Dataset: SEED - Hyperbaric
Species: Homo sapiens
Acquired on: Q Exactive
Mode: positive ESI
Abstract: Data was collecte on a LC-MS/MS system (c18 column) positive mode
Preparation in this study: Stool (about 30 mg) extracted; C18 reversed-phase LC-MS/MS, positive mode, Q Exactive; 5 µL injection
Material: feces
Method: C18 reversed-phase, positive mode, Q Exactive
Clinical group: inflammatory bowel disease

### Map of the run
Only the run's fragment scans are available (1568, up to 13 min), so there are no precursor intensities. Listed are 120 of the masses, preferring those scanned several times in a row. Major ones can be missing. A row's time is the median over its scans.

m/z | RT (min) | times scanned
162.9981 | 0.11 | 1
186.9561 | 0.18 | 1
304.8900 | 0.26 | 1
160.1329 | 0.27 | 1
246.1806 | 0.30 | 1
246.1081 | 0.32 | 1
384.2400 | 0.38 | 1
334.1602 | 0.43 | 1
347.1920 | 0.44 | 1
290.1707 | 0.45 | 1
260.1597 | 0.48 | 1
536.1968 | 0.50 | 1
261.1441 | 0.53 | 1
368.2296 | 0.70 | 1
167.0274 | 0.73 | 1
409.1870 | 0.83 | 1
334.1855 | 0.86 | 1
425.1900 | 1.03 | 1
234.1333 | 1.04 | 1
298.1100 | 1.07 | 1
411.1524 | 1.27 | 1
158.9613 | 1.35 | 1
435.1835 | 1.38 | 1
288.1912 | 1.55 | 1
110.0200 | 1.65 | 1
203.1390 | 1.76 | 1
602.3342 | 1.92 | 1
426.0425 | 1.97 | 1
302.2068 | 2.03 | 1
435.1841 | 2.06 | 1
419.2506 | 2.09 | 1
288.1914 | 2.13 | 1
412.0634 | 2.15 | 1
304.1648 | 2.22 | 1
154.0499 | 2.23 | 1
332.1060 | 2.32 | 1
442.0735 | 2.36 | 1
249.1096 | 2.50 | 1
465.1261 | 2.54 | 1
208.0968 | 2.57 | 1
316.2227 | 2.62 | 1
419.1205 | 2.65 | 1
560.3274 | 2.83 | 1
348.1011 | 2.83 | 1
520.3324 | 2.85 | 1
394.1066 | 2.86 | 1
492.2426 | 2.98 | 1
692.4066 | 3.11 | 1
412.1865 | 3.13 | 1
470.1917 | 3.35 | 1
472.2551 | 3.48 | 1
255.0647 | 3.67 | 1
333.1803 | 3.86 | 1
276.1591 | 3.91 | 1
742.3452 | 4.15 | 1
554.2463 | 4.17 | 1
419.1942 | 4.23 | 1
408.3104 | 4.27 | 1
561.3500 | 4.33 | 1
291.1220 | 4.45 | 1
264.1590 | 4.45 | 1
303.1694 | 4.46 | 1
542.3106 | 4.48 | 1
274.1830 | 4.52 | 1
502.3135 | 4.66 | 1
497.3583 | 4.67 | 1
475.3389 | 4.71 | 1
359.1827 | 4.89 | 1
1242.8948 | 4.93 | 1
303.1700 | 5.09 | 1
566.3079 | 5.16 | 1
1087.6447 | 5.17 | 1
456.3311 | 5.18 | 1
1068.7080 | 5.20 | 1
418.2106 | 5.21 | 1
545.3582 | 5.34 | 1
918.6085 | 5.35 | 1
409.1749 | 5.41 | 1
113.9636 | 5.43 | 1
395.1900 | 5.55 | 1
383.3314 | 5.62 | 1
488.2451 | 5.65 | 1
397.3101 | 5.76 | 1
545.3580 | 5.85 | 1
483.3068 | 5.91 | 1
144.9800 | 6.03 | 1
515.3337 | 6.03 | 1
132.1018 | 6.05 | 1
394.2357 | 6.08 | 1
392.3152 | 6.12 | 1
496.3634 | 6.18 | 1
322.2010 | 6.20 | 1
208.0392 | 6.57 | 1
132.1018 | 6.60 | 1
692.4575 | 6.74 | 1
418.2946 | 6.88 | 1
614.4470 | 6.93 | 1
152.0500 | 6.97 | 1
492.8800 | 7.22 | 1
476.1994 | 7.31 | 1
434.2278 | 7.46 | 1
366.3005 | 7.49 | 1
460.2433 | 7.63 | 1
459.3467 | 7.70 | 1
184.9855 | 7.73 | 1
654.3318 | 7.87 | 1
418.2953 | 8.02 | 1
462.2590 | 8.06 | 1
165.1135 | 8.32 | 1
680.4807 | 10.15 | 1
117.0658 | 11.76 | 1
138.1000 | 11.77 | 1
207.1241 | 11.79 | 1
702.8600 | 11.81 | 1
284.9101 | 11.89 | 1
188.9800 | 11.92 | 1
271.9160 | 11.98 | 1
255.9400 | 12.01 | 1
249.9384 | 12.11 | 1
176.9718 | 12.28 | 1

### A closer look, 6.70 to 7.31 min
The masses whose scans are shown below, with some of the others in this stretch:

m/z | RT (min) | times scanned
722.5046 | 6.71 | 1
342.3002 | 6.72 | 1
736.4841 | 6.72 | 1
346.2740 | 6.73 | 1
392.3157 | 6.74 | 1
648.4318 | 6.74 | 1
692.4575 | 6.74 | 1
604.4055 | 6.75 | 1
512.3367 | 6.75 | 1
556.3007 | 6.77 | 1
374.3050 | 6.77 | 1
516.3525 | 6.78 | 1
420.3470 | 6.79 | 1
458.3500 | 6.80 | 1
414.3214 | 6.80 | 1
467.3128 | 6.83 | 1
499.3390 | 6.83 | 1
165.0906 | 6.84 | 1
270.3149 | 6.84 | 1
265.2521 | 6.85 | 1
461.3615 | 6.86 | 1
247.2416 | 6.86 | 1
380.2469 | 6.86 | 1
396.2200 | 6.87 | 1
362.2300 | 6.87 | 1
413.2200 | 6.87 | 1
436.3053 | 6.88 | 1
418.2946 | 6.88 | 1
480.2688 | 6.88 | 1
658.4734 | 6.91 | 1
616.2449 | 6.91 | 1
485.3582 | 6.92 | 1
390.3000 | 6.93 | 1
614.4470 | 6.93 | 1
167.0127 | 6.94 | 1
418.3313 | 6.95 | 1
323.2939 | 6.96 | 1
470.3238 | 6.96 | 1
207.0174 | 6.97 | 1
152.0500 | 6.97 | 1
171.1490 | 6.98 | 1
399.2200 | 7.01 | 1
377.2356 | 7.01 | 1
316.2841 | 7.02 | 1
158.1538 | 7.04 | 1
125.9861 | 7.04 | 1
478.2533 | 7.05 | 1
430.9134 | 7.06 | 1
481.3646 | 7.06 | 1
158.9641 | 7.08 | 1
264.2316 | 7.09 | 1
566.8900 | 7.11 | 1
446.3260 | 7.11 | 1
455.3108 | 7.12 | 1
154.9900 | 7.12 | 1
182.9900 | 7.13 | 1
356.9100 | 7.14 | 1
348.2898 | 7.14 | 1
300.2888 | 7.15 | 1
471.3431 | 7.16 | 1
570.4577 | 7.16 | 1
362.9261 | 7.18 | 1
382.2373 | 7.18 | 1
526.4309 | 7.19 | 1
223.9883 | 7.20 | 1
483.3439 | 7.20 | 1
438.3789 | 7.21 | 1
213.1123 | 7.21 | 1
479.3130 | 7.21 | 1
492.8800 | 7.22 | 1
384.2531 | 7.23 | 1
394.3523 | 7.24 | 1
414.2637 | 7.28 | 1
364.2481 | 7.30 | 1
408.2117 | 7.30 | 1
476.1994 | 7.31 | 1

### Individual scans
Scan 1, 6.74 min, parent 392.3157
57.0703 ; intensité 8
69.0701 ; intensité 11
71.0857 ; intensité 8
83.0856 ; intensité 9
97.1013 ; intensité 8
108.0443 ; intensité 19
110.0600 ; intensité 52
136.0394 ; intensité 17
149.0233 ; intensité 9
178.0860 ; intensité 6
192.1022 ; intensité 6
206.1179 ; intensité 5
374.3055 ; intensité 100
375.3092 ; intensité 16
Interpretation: Tentatively 12-hydroxy-N-(4-hydroxyphenyl)octadecanamide, CCCCCCC(O)CCCCCCCCCCC(=O)Nc1ccc(O)cc1 or a related isomer (C24H41NO3, [M+H]+).
Possible structures for C24H41NO3 [M+H]+ (probability):
- 0.40 12-hydroxy-N-(4-hydroxyphenyl)octadecanamide, CCCCCCC(O)CCCCCCCCCCC(=O)Nc1ccc(O)cc1
- 0.04 CCCCCCCCCCCCC(O)CCCCC(=O)Nc1ccc(O)cc1 (in silico)
- 0.56 other
Assigned peaks:
- 57.0703: C4H9+
- 69.0701: C5H9+
- 71.0857: C5H11+
- 83.0856: C6H11+
- 97.1013: C7H13+
- 108.0443: C6H6NO+
- 110.0600: C6H8NO+
- 136.0394: C7H6NO2+
- 149.0233: C8H5O3+
- 178.0860: C10H12NO2+
- 192.1022: C11H14NO2+
- 206.1179: C12H16NO2+
- 374.3055: C24H40NO2+ loss of H2O

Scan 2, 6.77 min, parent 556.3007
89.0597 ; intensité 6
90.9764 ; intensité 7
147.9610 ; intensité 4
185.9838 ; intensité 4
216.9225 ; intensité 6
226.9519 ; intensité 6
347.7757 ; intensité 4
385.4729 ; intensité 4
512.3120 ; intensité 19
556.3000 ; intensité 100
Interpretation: Composition C26H48NNaO8P+; not identified further. Another ion of the same compound would help confirm this.

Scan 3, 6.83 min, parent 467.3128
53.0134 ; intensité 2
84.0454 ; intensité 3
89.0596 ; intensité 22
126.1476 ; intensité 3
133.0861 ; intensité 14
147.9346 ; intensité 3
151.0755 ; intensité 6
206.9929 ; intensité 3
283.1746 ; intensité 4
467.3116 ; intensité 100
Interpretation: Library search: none. No confident formula. Small ions: 133.0861 C6H13O3+, 89.0596 C4H9O2+, 53.0134 C2HN2+.

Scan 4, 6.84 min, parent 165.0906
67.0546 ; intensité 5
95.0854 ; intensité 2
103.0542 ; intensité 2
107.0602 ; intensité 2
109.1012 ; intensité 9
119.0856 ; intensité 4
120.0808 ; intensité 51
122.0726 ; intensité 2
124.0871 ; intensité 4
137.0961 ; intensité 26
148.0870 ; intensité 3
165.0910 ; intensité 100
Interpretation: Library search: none. No confident formula. Neutral losses: CO to 137.0961. Small ions: 148.0870 C8H10N3+, 137.0961 C9H13O+, 124.0871 C6H10N3+, 120.0808 C8H10N+, 119.0856 C9H11+, 109.1012 C8H13+, 67.0546 C5H7+.

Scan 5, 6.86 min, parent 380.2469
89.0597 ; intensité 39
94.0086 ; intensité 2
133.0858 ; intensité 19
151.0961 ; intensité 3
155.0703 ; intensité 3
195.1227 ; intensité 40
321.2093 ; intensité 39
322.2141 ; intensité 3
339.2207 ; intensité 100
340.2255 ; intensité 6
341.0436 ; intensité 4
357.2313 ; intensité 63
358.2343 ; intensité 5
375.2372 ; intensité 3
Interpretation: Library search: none. No confident formula. Small ions: 133.0858 C6H13O3+, 89.0597 C4H9O2+.

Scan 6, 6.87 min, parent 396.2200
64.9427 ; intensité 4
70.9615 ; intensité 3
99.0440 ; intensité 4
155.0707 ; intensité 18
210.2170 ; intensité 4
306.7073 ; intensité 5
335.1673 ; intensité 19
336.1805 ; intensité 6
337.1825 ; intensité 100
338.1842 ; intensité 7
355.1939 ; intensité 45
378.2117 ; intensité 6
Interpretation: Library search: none. Candidate ion formulas, none certain: C21H34NO4S+ 0.79. The first would be C21H33NO4S as [M+H]+. Under C21H34NO4S+: fragment formulas: 355.1939 C19H31O4S+, 337.1825 C19H29O3S+, 335.1673 C19H27O3S+, 155.0707 C8H11O3+, 99.0440 C5H7O2+.

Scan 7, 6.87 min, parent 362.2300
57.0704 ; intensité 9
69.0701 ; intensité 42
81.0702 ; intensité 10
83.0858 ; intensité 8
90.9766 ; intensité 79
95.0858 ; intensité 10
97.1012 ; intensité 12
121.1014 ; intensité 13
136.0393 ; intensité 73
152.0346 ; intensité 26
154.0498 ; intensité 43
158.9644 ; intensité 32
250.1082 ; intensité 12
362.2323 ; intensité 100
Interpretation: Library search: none. No confident formula. Small ions: 154.0498 C7H8NO3+, 121.1014 C9H13+, 97.1012 C7H13+, 95.0858 C7H11+, 83.0858 C6H11+, 81.0702 C6H9+, 69.0701 C5H9+, 57.0704 C4H9+.

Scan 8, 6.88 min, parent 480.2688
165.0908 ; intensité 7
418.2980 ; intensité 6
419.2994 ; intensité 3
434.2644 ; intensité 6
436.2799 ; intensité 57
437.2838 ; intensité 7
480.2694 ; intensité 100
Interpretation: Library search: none. Candidate ion formulas, none certain: C24H38N3O7+ 0.17. Neutral losses: CO2 to 436.2799.

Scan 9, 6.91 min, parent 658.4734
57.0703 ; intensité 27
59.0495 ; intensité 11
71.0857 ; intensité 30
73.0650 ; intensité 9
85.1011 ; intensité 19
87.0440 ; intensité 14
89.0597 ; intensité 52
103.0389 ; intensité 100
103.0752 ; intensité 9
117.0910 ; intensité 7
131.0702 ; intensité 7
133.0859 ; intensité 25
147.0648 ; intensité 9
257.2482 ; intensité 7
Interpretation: [M+NH4]+ of C32H64O12; probably CCCCCCCCCCCCOCCOCCOCCOCCOCCOCCOCCOCCOCCOCC(=O)O or a near isomer. Likely class: Carboxylic acids and derivatives.
Assigned peaks:
- 57.0703: C4H9+
- 59.0495: C3H7O+
- 71.0857: C5H11+
- 73.0650: C4H9O+
- 85.1011: C6H13+
- 87.0440: C4H7O2+
- 89.0597: C4H9O2+
- 103.0389: C4H7O3+
- 103.0752: C5H11O2+
- 117.0910: C6H13O2+
- 131.0702: C6H11O3+
- 133.0859: C6H13O3+
- 147.0648: C6H11O4+
- 257.2482: C16H33O2+

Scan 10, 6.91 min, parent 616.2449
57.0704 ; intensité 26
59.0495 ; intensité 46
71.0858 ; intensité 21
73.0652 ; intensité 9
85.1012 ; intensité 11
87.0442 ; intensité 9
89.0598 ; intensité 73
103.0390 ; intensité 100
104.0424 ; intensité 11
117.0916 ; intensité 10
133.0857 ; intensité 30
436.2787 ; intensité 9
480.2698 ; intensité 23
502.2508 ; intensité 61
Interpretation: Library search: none. No confident formula. Small ions: 133.0857 C6H13O3+, 117.0916 C6H13O2+, 103.0390 C4H7O3+, 89.0598 C4H9O2+, 87.0442 C4H7O2+, 85.1012 C6H13+, 73.0652 C4H9O+, 71.0858 C5H11+, 59.0495 C3H7O+, 57.0704 C4H9+.

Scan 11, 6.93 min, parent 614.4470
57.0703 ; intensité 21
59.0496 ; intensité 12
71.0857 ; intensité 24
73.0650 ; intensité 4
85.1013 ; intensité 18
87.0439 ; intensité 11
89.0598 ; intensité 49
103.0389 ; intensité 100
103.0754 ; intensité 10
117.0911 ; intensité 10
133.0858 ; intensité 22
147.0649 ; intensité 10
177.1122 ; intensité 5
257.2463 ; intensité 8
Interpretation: [M+NH4]+ of C30H60O11; probably CCCCCCCCCCCCOCCOCCOCCOCCOCCOCCOCCOCCOCC(=O)O or a near isomer. Likely class: Carboxylic acids and derivatives.
Assigned peaks:
- 57.0703: C4H9+
- 59.0496: C3H7O+
- 71.0857: C5H11+
- 73.0650: C4H9O+
- 85.1013: C6H13+
- 87.0439: C4H7O2+
- 89.0598: C4H9O2+
- 103.0389: C4H7O3+
- 103.0754: C5H11O2+
- 117.0911: C6H13O2+
- 133.0858: C6H13O3+
- 147.0649: C6H11O4+
- 177.1122: C8H17O4+

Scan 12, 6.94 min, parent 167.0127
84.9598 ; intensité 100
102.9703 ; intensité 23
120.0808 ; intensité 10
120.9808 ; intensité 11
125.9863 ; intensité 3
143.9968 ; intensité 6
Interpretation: Likely calcium adduct ion: CaC5H7N2O2+.

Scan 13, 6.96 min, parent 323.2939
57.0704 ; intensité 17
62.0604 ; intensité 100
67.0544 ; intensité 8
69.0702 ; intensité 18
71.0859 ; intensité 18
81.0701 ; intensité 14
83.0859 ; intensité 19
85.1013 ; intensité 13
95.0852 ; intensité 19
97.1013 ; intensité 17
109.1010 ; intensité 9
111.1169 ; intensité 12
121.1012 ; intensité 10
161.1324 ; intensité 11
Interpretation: Composition C21H39O2+; not identified further.
Assigned peaks:
- 57.0704: C4H9+
- 67.0544: C5H7+
- 69.0702: C5H9+
- 71.0859: C5H11+
- 81.0701: C6H9+
- 83.0859: C6H11+
- 85.1013: C6H13+
- 95.0852: C7H11+
- 97.1013: C7H13+
- 109.1010: C8H13+
- 111.1169: C8H15+
- 121.1012: C9H13+
- 161.1324: C12H17+

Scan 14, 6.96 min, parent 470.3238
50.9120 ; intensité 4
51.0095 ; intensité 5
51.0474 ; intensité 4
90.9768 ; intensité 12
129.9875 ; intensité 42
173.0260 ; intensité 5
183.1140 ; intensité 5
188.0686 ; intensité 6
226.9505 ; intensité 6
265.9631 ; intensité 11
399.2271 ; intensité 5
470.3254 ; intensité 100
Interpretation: Composition C27H45NNaO4+; not identified further. A better scan would help confirm this.

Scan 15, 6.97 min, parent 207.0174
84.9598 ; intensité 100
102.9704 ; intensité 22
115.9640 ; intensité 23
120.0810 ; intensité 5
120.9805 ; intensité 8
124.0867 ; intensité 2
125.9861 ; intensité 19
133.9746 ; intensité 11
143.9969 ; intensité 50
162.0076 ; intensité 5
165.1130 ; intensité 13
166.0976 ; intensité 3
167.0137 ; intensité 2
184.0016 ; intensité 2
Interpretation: Reads as inorganic or metal-containing ion.

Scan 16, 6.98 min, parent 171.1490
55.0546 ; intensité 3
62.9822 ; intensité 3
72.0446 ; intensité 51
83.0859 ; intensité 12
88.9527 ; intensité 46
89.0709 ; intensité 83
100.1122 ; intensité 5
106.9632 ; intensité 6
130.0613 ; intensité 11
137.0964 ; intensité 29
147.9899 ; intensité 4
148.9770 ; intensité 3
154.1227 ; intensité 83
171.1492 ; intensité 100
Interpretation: [M+H]+ of C9H18N2O; best candidate, uncertain: 3-Cyclohexyl-1,1-dimethylurea, CN(C)C(=O)NC1CCCCC1.
Possible structures for C9H18N2O [M+H]+ (probability):
- 0.70 3-Cyclohexyl-1,1-dimethylurea, CN(C)C(=O)NC1CCCCC1
- 0.30 other
Assigned peaks:
- 72.0446: C3H6NO+ loss of C6H13N
- 83.0859: C6H11+ loss of C3H8N2O
- 89.0709: C3H9N2O+ loss of C6H10
- 100.1122: C6H14N+ loss of C3H5NO
- 154.1227: C9H16NO+ loss of NH3
- 171.1492: precursor

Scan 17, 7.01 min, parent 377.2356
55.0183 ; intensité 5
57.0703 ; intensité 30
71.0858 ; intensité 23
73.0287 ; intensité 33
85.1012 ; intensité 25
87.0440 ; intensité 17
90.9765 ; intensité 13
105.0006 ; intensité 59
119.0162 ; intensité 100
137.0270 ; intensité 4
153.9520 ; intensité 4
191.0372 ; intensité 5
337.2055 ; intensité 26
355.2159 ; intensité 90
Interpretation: Tentative composition C19H37O5S+. Another ion of the same compound would help confirm this.
Assigned peaks:
- 55.0183: C3H3O+
- 57.0703: C4H9+
- 71.0858: C5H11+
- 73.0287: C3H5O2+
- 85.1012: C6H13+
- 87.0440: C4H7O2+
- 105.0006: C3H5O2S+
- 119.0162: C4H7O2S+
- 191.0372: C7H11O4S+
- 337.2055: C16H33O5S+ loss of C3H4

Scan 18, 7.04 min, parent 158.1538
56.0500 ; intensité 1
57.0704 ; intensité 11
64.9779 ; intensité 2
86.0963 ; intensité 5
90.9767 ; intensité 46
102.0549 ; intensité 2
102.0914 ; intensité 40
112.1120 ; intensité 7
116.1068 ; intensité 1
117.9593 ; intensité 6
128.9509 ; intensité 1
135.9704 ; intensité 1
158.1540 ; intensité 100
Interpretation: Ion C9H20NO+, likely [M+H]+ of C9H19NO; structure open.
Assigned peaks:
- 57.0704: C4H9+
- 86.0963: C5H12N+ loss of C4H8O
- 102.0914: C5H12NO+ loss of C4H8
- 112.1120: C7H14N+ loss of C2H6O
- 158.1540: precursor

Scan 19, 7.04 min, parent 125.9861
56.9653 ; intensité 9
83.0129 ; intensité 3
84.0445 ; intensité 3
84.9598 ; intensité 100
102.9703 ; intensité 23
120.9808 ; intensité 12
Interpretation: Likely calcium adduct ion: CaC3H4NO2+.

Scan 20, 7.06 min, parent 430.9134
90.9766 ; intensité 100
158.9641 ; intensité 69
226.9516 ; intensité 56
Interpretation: Reads as salt cluster ion.

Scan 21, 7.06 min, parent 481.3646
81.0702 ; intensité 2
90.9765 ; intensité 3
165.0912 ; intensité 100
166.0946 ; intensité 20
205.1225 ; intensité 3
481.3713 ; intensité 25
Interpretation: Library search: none. Candidate ion formulas, none certain: C27H49N2O5+ 0.15. Small ions: 165.0912 C10H13O2+.

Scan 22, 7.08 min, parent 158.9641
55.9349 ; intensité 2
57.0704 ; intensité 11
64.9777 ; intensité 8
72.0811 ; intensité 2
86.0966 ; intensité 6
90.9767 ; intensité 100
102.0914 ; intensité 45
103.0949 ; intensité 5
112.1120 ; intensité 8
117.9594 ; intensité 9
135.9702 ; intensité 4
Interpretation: Reads as salt cluster ion. A better scan would help confirm this.

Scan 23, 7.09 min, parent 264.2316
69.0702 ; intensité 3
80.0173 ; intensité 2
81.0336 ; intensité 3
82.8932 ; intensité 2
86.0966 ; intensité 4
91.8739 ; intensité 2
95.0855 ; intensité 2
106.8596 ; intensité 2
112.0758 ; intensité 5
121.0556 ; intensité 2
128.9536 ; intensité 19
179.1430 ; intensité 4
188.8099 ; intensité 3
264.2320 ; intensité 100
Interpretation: Tentative composition C17H30NO+.

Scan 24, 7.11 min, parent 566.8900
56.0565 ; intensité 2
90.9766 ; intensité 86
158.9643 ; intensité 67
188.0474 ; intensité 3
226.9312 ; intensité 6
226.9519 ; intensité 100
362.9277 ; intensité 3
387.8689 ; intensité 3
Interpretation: Reads as salt cluster ion.

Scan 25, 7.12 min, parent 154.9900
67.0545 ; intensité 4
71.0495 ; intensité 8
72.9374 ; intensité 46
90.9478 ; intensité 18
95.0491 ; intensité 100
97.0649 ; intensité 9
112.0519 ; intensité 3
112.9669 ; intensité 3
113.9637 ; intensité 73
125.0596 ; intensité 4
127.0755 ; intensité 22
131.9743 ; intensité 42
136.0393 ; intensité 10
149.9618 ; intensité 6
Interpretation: Likely iron adduct ion: FeC4H7N2O+.

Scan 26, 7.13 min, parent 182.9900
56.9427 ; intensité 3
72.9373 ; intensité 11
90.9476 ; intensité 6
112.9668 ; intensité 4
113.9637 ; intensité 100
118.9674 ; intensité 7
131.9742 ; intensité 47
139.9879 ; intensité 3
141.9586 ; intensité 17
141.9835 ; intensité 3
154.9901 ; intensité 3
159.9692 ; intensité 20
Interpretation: Reads as inorganic or metal-containing ion.

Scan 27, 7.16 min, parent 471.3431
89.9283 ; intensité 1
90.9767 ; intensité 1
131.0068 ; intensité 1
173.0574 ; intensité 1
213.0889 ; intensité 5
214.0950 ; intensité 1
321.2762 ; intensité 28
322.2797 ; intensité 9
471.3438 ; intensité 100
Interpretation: Ion C28H48NaO4+, likely [M+Na]+ of C28H48O4; structure open.
Possible structures for C28H48O4 [M+Na]+ (probability):
- 0.14 Cc1c(O)cc2c(c1C)OC(C)(CCCC(C)CCCC(C)(O)CCCC(C)(C)O)CC2 (in silico)
- 0.86 other
Assigned peaks:
- 213.0889: C12H14NaO2+
- 321.2762: C19H38NaO2+
- 471.3438: precursor

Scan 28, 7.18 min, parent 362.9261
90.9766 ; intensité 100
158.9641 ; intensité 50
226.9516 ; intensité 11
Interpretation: Reads as salt cluster ion.

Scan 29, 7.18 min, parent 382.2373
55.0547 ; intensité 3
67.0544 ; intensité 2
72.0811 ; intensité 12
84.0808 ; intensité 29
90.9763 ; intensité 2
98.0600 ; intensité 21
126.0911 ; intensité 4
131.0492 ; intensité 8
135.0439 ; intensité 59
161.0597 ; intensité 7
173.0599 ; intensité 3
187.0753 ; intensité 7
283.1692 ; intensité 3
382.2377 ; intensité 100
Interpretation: Tentatively O=C(C=CC=CCCCCCCC=Cc1ccc2c(c1)OCO2)N1CCCC1 or a related isomer (C24H31NO3, [M+H]+).
Possible structures for C24H31NO3 [M+H]+ (probability):
- 0.19 O=C(C=CC=CCCCCCCC=Cc1ccc2c(c1)OCO2)N1CCCC1
- 0.04 CC(C)CNC(=O)C=CC=CC=CCCCCC=Cc1ccc2c(c1)OCO2 (in silico)
- 0.77 other
Assigned peaks:
- 55.0547: C4H7+
- 72.0811: C4H10N+
- 84.0808: C5H10N+
- 98.0600: C5H8NO+
- 126.0911: C7H12NO+
- 131.0492: C9H7O+
- 135.0439: C8H7O2+
- 161.0597: C10H9O2+
- 173.0599: C11H9O2+
- 187.0753: C12H11O2+
- 283.1692: C19H23O2+ loss of C5H9NO
- 382.2377: precursor

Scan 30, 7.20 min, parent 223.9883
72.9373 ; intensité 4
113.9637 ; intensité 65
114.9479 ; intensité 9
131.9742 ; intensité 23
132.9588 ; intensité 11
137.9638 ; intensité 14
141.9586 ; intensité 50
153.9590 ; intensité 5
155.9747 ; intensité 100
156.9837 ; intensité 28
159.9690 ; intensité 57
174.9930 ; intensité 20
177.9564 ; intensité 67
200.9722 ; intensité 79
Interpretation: Reads as inorganic or metal-containing ion.

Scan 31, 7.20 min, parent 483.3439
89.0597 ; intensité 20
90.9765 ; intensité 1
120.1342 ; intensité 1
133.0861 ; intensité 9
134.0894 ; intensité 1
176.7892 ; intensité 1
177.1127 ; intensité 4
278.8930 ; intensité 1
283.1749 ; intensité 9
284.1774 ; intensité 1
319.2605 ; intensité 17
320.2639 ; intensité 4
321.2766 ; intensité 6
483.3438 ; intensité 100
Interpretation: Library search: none. No confident formula. Small ions: 133.0861 C6H13O3+, 89.0597 C4H9O2+.

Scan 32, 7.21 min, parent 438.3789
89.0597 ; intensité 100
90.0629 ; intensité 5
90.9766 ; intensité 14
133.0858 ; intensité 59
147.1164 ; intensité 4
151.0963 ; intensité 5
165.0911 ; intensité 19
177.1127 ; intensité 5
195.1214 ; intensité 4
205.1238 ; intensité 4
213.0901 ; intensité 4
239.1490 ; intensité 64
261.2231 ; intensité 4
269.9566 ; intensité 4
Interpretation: Ion C23H52NO6+, likely [M+NH4]+ of C23H48O6; structure open.
Possible structures for C23H48O6 [M+NH4]+ (probability):
- 0.13 2-[2-[2-[2-(2-tridecoxyethoxy)ethoxy]ethoxy]ethoxy]ethanol, CCCCCCCCCCCCCOCCOCCOCCOCCOCCO
- 0.08 CCCCCCCCCCCC(C)OCCOCCOCCOCCOCCO (in silico)
- 0.03 CCCCCCCC(CCCCC)OCCOCCOCCOCCOCCO
- 0.76 other
Assigned peaks:
- 151.0963: C6H15O4+
- 165.0911: C10H13O2+
- 239.1490: C10H23O6+

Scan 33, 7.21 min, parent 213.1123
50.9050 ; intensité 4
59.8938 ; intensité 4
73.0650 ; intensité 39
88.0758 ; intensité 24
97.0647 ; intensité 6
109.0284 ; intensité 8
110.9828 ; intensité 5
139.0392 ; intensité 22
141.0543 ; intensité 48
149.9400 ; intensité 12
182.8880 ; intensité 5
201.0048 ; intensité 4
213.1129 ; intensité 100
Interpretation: Tentative composition C11H17O4+. The call may need more than this one scan.
Assigned peaks:
- 73.0650: C4H9O+
- 97.0647: C6H9O+
- 109.0284: C6H5O2+
- 139.0392: C7H7O3+ loss of C4H10O
- 141.0543: C7H9O3+ loss of C4H8O
- 213.1129: precursor

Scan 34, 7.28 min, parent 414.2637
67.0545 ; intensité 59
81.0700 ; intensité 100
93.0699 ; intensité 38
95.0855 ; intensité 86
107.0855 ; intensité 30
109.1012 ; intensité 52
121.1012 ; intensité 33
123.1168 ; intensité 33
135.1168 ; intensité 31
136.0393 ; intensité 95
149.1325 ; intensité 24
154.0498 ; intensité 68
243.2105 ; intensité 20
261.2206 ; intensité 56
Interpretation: Tentatively the lipid FA 18:3 amide of 5-aminosalicylic acid (C25H35NO4, [M+H]+).
Assigned peaks:
- 67.0545: C5H7+
- 81.0700: C6H9+
- 93.0699: C7H9+
- 95.0855: C7H11+
- 107.0855: C8H11+
- 109.1012: C8H13+
- 121.1012: C9H13+
- 123.1168: C9H15+
- 135.1168: C10H15+
- 136.0393: C7H6NO2+
- 149.1325: C11H17+
- 154.0498: C7H8NO3+
- 243.2105: C18H27+
- 261.2206: C18H29O+

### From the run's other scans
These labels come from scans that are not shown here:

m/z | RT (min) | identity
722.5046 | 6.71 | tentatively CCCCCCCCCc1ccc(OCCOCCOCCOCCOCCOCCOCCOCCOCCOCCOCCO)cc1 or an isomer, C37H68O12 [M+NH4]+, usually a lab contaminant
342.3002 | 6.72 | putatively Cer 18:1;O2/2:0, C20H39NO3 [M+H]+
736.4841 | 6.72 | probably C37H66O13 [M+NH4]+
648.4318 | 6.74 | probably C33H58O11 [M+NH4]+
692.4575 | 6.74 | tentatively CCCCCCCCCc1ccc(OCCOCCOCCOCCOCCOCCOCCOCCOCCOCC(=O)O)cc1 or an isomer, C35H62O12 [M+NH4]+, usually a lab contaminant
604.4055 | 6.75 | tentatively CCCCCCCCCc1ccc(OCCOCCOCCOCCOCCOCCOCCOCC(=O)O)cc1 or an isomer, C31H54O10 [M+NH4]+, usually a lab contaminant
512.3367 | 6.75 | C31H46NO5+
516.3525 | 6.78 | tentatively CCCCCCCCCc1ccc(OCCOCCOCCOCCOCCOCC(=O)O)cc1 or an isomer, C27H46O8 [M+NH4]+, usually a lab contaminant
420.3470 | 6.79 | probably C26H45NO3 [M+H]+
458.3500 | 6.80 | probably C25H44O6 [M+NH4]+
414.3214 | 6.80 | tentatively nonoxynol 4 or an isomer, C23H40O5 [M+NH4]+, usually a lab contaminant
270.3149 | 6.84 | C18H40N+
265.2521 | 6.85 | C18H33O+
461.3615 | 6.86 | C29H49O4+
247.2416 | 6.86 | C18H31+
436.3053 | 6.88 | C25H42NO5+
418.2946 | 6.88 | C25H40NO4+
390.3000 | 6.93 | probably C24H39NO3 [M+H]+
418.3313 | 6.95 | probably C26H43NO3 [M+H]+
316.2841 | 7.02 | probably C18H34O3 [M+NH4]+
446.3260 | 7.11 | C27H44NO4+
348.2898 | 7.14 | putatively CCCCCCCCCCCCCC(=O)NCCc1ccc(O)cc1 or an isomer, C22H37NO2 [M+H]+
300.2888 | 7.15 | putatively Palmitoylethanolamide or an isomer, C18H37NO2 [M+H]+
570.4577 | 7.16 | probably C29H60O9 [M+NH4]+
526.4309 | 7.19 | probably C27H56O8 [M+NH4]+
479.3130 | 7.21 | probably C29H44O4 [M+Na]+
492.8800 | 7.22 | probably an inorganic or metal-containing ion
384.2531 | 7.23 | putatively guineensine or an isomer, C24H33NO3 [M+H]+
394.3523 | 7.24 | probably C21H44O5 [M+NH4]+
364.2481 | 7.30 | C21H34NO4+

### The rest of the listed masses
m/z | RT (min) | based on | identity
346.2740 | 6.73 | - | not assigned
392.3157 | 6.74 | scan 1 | tentatively 12-hydroxy-N-(4-hydroxyphenyl)octadecanamide or an isomer, C24H41NO3 [M+H]+
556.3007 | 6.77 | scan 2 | probably C26H48NNaO8P+
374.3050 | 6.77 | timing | probably [M+H-H2O]+ of the molecule that gives 392.3157 (tentatively 12-hydroxy-N-(4-hydroxyphenyl)octadecanamide or an isomer)
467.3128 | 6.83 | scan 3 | not assigned
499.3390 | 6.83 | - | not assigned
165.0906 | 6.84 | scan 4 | not assigned
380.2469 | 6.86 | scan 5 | not assigned
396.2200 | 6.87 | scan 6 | not assigned
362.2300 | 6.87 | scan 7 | not assigned
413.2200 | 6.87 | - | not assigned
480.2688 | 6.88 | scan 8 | not assigned
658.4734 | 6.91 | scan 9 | likely CCCCCCCCCCCCOCCOCCOCCOCCOCCOCCOCCOCCOCCOCC(=O)O or an isomer, C32H64O12 [M+NH4]+, usually a lab contaminant
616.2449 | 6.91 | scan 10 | not assigned
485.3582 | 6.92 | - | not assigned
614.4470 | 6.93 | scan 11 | likely CCCCCCCCCCCCOCCOCCOCCOCCOCCOCCOCCOCCOCC(=O)O or an isomer, C30H60O11 [M+NH4]+, usually a lab contaminant
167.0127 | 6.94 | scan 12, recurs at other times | probably a calcium adduct ion (perhaps background, or a peak's tail)
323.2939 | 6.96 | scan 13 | C21H39O2+
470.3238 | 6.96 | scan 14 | probably C27H45NNaO4+
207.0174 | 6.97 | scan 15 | probably an inorganic or metal-containing ion
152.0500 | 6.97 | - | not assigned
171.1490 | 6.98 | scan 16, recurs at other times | tentatively 3-Cyclohexyl-1,1-dimethylurea, C9H18N2O [M+H]+ (perhaps background, or a peak's tail)
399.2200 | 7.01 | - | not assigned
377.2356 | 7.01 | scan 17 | tentatively C19H37O5S+
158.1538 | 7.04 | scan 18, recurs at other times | probably C9H19NO [M+H]+ (perhaps background, or a peak's tail)
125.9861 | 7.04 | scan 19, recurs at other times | probably a calcium adduct ion (perhaps background, or a peak's tail)
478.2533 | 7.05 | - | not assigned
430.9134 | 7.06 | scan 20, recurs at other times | probably a salt cluster ion (perhaps background, or a peak's tail)
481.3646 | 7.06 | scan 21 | not assigned
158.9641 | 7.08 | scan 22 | probably a salt cluster ion
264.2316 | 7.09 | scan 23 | tentatively C17H30NO+
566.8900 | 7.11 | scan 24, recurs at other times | probably a salt cluster ion (perhaps background, or a peak's tail)
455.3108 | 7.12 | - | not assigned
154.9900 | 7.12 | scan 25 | probably an iron adduct ion
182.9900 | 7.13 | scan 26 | probably an inorganic or metal-containing ion
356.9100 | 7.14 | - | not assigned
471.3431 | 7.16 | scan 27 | probably C28H48O4 [M+Na]+
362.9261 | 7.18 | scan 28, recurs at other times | probably a salt cluster ion (perhaps background, or a peak's tail)
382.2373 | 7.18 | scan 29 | tentatively O=C(C=CC=CCCCCCCC=Cc1ccc2c(c1)OCO2)N1CCCC1 or an isomer, C24H31NO3 [M+H]+
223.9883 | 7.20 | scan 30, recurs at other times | probably an inorganic or metal-containing ion (perhaps background, or a peak's tail)
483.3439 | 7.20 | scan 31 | not assigned
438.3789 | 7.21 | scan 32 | probably C23H48O6 [M+NH4]+
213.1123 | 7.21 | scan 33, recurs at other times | tentatively C11H17O4+ (perhaps background, or a peak's tail)
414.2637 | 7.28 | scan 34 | tentatively FA 18:3 amide of 5-aminosalicylic acid, C25H35NO4 [M+H]+
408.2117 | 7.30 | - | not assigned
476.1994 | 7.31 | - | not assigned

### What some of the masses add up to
- At 6.74 min, 2 masses probably come from one molecule, tentatively 12-hydroxy-N-(4-hydroxyphenyl)octadecanamide or an isomer (C24H41NO3): 392.3157 [M+H]+ and 374.3050 [M+H-H2O]+.